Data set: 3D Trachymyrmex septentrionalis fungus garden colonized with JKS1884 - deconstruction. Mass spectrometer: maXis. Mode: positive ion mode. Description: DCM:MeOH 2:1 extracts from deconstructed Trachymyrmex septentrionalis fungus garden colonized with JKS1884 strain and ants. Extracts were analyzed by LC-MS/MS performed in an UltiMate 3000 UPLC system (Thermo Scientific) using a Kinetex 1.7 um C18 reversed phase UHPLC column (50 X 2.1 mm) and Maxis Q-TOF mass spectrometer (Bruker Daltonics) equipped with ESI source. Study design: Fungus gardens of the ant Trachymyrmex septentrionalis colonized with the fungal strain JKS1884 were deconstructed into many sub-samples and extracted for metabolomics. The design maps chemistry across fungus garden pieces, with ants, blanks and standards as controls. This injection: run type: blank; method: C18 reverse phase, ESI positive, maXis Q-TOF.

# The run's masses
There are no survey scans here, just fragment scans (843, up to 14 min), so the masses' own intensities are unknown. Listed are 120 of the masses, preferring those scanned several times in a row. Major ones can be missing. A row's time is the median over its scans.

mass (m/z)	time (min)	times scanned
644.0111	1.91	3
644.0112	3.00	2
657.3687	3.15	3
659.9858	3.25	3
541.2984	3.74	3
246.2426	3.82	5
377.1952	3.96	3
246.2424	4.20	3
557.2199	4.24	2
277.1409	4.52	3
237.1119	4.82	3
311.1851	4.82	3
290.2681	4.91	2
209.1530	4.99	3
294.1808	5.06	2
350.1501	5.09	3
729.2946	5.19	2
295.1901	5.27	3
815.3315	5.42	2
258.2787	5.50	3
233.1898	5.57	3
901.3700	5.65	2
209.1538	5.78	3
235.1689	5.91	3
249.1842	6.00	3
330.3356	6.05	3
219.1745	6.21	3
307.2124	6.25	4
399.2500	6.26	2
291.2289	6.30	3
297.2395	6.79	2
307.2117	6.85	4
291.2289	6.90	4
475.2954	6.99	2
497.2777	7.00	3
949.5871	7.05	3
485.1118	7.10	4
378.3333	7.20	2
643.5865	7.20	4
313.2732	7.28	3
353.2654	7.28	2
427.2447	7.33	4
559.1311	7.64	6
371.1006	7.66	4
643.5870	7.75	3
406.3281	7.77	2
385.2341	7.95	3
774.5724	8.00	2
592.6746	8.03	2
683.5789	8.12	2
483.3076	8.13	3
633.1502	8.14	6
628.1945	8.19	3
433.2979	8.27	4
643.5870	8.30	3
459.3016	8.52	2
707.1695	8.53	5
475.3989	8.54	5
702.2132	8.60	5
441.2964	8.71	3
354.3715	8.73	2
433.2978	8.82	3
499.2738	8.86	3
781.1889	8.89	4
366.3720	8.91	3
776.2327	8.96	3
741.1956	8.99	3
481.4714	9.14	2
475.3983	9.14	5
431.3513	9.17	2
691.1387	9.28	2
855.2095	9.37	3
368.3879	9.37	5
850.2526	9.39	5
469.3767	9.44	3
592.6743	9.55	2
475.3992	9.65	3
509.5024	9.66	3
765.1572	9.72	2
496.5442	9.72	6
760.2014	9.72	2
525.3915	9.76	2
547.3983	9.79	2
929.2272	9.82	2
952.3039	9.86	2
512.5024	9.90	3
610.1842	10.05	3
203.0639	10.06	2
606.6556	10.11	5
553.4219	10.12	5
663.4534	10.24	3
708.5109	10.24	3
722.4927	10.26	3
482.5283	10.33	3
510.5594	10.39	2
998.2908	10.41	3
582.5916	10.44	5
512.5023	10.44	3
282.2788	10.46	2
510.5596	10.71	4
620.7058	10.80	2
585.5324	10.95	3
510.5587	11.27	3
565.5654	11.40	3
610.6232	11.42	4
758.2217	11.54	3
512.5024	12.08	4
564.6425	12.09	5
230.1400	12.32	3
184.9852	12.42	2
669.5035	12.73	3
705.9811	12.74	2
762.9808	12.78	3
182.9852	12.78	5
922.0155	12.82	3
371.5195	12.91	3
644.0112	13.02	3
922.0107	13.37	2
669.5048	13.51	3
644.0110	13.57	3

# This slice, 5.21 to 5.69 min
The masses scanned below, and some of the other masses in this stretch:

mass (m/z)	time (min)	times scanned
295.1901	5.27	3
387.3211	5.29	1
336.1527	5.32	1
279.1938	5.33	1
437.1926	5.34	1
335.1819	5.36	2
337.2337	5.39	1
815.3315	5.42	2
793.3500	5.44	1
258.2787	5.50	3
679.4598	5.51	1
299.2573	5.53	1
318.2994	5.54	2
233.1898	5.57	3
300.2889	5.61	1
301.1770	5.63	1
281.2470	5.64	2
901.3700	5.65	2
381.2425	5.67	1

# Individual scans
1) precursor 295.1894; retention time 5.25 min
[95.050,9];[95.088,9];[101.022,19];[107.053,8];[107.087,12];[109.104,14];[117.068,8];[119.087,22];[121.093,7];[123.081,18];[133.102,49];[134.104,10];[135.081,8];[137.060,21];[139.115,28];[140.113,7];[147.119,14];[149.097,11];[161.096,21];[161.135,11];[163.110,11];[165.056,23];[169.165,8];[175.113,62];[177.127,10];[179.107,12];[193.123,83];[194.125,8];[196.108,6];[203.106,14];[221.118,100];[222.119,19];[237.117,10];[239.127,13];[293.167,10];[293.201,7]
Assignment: Likely formula C17H26O4 ([M+H]+, ion C17H27O4+). Estimated probability 0.85.
Assigned peaks:
m/z 239.127 C13H19O4+ loss of C4H8
m/z 221.118 C13H17O3+ loss of C4H10O
m/z 193.123 C12H17O2+ loss of C5H10O2
m/z 179.107 C11H15O2+ loss of C6H12O2
m/z 175.113 C12H15O+ loss of C5H12O3
m/z 165.056 C9H9O3+ loss of C8H18O
m/z 161.096 C11H13O+ loss of C6H14O3
m/z 149.097 C10H13O+ loss of C7H14O3
m/z 137.060 C8H9O2+ loss of C9H18O2
m/z 135.081 C9H11O+ loss of C8H16O3
m/z 133.102 C10H13+ loss of C7H14O4
m/z 123.081 C8H11O+ loss of C9H16O3
m/z 107.087 C8H11+ loss of C9H16O4
m/z 95.050 C6H7O+

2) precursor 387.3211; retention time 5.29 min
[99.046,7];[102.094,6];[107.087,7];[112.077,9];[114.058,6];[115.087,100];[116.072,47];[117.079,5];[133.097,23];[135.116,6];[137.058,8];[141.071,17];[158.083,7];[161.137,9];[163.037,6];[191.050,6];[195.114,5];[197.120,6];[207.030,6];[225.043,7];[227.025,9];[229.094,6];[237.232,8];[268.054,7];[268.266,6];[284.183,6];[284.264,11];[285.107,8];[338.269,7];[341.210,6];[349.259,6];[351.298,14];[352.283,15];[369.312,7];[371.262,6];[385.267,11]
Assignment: Likely formula C21H42N2O4 ([M+H]+, ion C21H43N2O4+). Estimated probability 0.83. Likely class: Carboxylic acids and derivatives.
Assigned peaks:
m/z 369.312 C21H41N2O3+ loss of H2O
m/z 338.269 C20H36NO3+
m/z 237.232 C15H29N2+ loss of C6H14O4
m/z 195.114 C10H15N2O2+
m/z 141.071 C11H9+
m/z 133.097 C5H13N2O2+
m/z 116.072 C5H10NO2+
m/z 115.087 C5H11N2O+
m/z 112.077 C6H10NO+
Chance of each structure for C21H42N2O4 [M+H]+:
13% CCCCCCCCCCCCCC(O)CC(=O)NCCCC(N)C(=O)O (in silico)
87% something else

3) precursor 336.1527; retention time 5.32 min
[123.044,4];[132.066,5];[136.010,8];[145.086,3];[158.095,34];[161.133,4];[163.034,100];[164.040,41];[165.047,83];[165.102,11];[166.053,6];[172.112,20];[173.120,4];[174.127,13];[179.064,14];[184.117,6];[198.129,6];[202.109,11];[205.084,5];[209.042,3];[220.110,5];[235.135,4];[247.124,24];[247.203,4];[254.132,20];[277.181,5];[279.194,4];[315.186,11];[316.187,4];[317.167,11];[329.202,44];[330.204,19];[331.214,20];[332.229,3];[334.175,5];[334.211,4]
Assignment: Fragments with one fitting formula: 172.112 C12H14N+, 132.066 C5H10NO3+. No formula scored well. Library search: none.

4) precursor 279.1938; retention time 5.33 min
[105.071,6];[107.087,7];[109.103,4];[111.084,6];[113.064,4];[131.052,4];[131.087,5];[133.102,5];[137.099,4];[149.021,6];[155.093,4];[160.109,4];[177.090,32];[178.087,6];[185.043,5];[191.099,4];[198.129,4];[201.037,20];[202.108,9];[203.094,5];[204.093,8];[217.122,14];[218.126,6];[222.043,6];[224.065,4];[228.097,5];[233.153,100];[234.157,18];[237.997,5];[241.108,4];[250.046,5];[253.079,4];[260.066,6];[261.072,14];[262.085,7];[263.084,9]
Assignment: Neutral losses: C2H6O to 233.153. No formula scored well. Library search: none.

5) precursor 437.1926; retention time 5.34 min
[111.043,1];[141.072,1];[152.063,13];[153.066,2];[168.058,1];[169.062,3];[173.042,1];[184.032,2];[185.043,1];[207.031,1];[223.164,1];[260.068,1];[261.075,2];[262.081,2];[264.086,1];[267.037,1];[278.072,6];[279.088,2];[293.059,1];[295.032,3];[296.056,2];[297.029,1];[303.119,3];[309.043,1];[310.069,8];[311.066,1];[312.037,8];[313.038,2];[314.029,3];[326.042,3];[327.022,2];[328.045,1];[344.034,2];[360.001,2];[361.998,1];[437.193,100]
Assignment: Best ion formula, uncertain: C24H30NaO6+. This ion alone may not settle the call.

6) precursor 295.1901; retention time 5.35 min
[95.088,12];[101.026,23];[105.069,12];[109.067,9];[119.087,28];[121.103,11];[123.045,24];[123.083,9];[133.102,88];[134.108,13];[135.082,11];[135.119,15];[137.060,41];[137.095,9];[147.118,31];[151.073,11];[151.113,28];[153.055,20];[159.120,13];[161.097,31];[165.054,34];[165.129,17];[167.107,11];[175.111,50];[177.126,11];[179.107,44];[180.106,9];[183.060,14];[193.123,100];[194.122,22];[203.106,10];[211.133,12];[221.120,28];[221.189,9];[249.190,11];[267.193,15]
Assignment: Composition C17H27O4+; not identified further. Estimated probability 1.00.
Assigned peaks:
m/z 211.133 C12H19O3+ loss of C5H8O
m/z 193.123 C12H17O2+ loss of C5H10O2
m/z 179.107 C11H15O2+ loss of C6H12O2
m/z 175.111 C12H15O+ loss of C5H12O3
m/z 167.107 C10H15O2+ loss of C7H12O2
m/z 165.054 C9H9O3+ loss of C8H18O
m/z 161.097 C11H13O+ loss of C6H14O3
m/z 153.055 C8H9O3+ loss of C9H18O
m/z 151.113 C10H15O+ loss of C7H12O3
m/z 147.118 C11H15+ loss of C6H12O4
m/z 137.060 C8H9O2+ loss of C9H18O2
m/z 135.082 C9H11O+ loss of C8H16O3
m/z 133.102 C10H13+ loss of C7H14O4
m/z 123.045 C7H7O2+ loss of C10H20O2
m/z 105.069 C8H9+ loss of C9H18O4

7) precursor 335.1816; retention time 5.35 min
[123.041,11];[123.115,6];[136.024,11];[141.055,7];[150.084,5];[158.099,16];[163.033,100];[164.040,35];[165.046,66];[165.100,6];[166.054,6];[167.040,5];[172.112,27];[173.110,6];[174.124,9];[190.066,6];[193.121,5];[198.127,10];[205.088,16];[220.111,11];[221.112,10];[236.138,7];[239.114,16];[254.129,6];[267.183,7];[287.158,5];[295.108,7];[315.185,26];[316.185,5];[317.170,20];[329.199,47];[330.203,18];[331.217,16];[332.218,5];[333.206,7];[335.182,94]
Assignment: Fragments with one fitting formula: 174.124 C7H16N3O2+, 141.055 C7H9O3+. No formula scored well. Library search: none.

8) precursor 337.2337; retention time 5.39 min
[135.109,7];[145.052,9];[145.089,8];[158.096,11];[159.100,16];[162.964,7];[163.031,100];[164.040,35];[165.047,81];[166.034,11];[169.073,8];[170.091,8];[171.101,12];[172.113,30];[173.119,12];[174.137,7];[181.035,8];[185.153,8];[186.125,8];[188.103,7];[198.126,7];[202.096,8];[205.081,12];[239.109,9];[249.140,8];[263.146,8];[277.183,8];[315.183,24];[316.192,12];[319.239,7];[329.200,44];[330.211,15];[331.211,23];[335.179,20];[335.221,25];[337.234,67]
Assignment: No formula scored well. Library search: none.

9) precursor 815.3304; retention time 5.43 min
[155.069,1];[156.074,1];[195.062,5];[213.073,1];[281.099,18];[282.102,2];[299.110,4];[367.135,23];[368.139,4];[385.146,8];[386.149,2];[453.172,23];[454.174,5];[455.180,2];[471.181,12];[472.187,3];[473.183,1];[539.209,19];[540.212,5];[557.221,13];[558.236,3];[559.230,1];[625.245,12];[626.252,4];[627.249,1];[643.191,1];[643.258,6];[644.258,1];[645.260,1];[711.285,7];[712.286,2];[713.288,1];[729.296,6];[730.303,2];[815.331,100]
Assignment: Likely CC(O)CC(=O)OC(C)CC(=O)OC(C)CC(=O)OC(C)CC(=O)OC(C)CC(=O)OC(C)CC(=O)OC(C)CC(=O)OC(C)CC(=O)OC(C)CC(=O)O (C36H56O19, [M+Na]+). Estimated probability 0.77. Likely class: Carboxylic acids and derivatives.
Assigned peaks:
m/z 815.331 precursor
m/z 625.245 C28H42NaO14+ loss of C8H14O5
m/z 539.209 C24H36NaO12+
m/z 453.172 C20H30NaO10+
m/z 385.146 C16H26NaO9+
m/z 299.110 C12H20NaO7+
m/z 281.099 C12H18NaO6+
m/z 213.073 C8H14NaO5+
m/z 195.062 C8H12NaO4+
m/z 155.069 C6H12NaO3+
Chance of each structure for C36H56O19 [M+Na]+:
77% CC(O)CC(=O)OC(C)CC(=O)OC(C)CC(=O)OC(C)CC(=O)OC(C)CC(=O)OC(C)CC(=O)OC(C)CC(=O)OC(C)CC(=O)OC(C)CC(=O)O
23% something else

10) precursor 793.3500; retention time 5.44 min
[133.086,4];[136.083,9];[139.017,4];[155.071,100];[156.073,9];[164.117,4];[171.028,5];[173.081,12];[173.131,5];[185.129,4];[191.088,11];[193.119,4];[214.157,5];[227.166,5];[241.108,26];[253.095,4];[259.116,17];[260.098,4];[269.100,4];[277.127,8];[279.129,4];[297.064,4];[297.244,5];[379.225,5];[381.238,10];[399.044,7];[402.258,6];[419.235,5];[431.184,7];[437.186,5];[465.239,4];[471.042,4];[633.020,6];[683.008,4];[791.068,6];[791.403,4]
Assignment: Appears at about the same time as scan 9, and the two masses fit one molecule, C36H56O19, as [M+Na]+ there and [M+H]+ here. Tentatively CC(O)CC(=O)OC(C)CC(=O)OC(C)CC(=O)OC(C)CC(=O)OC(C)CC(=O)OC(C)CC(=O)OC(C)CC(=O)OC(C)CC(=O)OC(C)CC(=O)O (C36H56O19, [M+H]+). This ion alone may not settle the call. Estimated probability 0.65.
Assigned peaks:
m/z 437.186 C15H33O14+
m/z 431.184 C27H27O5+
m/z 297.244 C18H33O3+
m/z 277.127 C12H21O7+
m/z 241.108 C12H17O5+
m/z 173.081 C8H13O4+
m/z 155.071 C8H11O3+

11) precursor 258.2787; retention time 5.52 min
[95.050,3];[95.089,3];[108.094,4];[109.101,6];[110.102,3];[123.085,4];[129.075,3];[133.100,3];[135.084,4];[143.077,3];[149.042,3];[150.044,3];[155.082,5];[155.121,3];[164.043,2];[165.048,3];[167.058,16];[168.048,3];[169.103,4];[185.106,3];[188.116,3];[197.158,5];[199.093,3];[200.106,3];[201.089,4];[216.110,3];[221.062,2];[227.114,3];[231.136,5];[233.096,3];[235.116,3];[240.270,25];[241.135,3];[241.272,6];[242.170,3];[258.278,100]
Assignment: Composition C16H36NO+; not identified further.

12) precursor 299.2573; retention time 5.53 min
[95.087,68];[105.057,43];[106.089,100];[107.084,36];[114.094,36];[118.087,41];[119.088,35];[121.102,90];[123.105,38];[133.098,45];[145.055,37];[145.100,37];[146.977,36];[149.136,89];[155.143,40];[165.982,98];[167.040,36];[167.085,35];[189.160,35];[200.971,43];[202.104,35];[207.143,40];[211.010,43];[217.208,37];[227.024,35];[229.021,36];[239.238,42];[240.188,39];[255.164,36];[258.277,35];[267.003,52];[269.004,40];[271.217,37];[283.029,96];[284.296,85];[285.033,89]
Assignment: Best ion formula, uncertain: C18H35O3+. Some main peaks are unassigned, so the spectrum may be mixed.

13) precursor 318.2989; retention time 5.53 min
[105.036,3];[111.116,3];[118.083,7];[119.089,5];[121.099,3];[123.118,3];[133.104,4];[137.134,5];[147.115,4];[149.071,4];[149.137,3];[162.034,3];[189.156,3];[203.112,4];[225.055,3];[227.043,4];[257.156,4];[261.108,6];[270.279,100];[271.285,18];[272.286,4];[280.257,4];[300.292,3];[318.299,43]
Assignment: Best ion formula, uncertain: C18H40NO3+. Estimated probability 0.87.
Assigned peaks:
m/z 318.299 precursor
m/z 270.279 C17H36NO+ loss of CH4O2

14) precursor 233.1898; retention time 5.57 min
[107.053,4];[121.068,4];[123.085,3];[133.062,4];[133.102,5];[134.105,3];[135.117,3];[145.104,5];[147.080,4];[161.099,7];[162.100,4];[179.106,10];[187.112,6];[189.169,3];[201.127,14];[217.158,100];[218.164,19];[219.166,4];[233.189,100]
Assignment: Best ion formula, uncertain: C16H25O+. The call may need more than this one scan. Estimated probability 0.84.
Assigned peaks:
m/z 233.189 precursor
m/z 217.158 C15H21O+ loss of CH4
m/z 133.102 C10H13+ loss of C6H12O

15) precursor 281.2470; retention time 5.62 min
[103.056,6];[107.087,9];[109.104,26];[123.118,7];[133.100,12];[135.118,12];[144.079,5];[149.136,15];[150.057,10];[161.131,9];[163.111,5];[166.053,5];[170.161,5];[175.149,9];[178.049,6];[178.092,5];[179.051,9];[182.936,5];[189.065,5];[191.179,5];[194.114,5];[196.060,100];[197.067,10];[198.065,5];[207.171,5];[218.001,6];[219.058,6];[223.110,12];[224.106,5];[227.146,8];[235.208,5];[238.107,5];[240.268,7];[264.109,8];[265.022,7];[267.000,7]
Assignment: Best ion formula, uncertain: C18H33O2+. Some main peaks are unassigned, so the spectrum may be mixed.

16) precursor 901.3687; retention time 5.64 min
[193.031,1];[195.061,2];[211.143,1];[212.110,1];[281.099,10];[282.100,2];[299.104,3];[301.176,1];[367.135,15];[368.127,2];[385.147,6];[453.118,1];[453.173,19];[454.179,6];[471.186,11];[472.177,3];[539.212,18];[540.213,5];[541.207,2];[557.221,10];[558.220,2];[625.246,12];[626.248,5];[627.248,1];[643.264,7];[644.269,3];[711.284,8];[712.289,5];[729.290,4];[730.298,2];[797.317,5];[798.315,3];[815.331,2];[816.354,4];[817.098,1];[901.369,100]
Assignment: Likely CC(O)CC(=O)OC(C)CC(=O)OC(C)CC(=O)OC(C)CC(=O)OC(C)CC(=O)OC(C)CC(=O)OC(C)CC(=O)OC(C)CC(=O)OC(C)CC(=O)OC(C)CC(=O)O (C40H62O21, [M+Na]+). Estimated probability 0.74. Likely class: Carboxylic acids and derivatives.
Assigned peaks:
m/z 901.369 precursor
m/z 712.289 C32H49NaO16+•
m/z 625.246 C28H42NaO14+
m/z 541.207 C27H34NaO10+
m/z 385.147 C16H26NaO9+
m/z 367.135 C25H19O3+
m/z 281.099 C12H18NaO6+
Chance of each structure for C40H62O21 [M+Na]+:
74% CC(O)CC(=O)OC(C)CC(=O)OC(C)CC(=O)OC(C)CC(=O)OC(C)CC(=O)OC(C)CC(=O)OC(C)CC(=O)OC(C)CC(=O)OC(C)CC(=O)OC(C)CC(=O)O
26% something else

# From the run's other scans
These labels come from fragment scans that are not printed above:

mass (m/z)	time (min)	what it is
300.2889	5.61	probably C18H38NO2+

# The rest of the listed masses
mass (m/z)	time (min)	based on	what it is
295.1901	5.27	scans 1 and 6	probably C17H26O4 [M+H]+
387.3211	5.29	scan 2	probably C21H42N2O4 [M+H]+
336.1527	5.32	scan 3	not assigned
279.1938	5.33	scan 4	not assigned
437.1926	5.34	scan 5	tentatively C24H30NaO6+
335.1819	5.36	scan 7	not assigned
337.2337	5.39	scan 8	not assigned
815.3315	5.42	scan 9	likely CC(O)CC(=O)OC(C)CC(=O)OC(C)CC(=O)OC(C)CC(=O)OC(C)CC(=O)OC(C)CC(=O)OC(C)CC(=O)OC(C)CC(=O)OC(C)CC(=O)O, C36H56O19 [M+Na]+, usually a lab contaminant
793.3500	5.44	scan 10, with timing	probably [M+H]+ of the molecule that gives 815.3315 (C36H56O19), usually a lab contaminant
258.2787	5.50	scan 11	probably C16H36NO+
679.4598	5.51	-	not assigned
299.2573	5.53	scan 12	tentatively C18H35O3+ (the spectrum may be mixed)
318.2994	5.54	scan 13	tentatively C18H40NO3+
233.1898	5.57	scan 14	tentatively C16H25O+
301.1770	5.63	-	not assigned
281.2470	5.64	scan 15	tentatively C18H33O2+ (the spectrum may be mixed)
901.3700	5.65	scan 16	likely CC(O)CC(=O)OC(C)CC(=O)OC(C)CC(=O)OC(C)CC(=O)OC(C)CC(=O)OC(C)CC(=O)OC(C)CC(=O)OC(C)CC(=O)OC(C)CC(=O)OC(C)CC(=O)O, C40H62O21 [M+Na]+
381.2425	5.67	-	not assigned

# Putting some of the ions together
- At 5.42 min, 2 masses probably come from one molecule, likely CC(O)CC(=O)OC(C)CC(=O)OC(C)CC(=O)OC(C)CC(=O)OC(C)CC(=O)OC(C)CC(=O)OC(C)CC(=O)OC(C)CC(=O)OC(C)CC(=O)O (C36H56O19), usually a lab contaminant: 815.3315 [M+Na]+ and 793.3500 [M+H]+.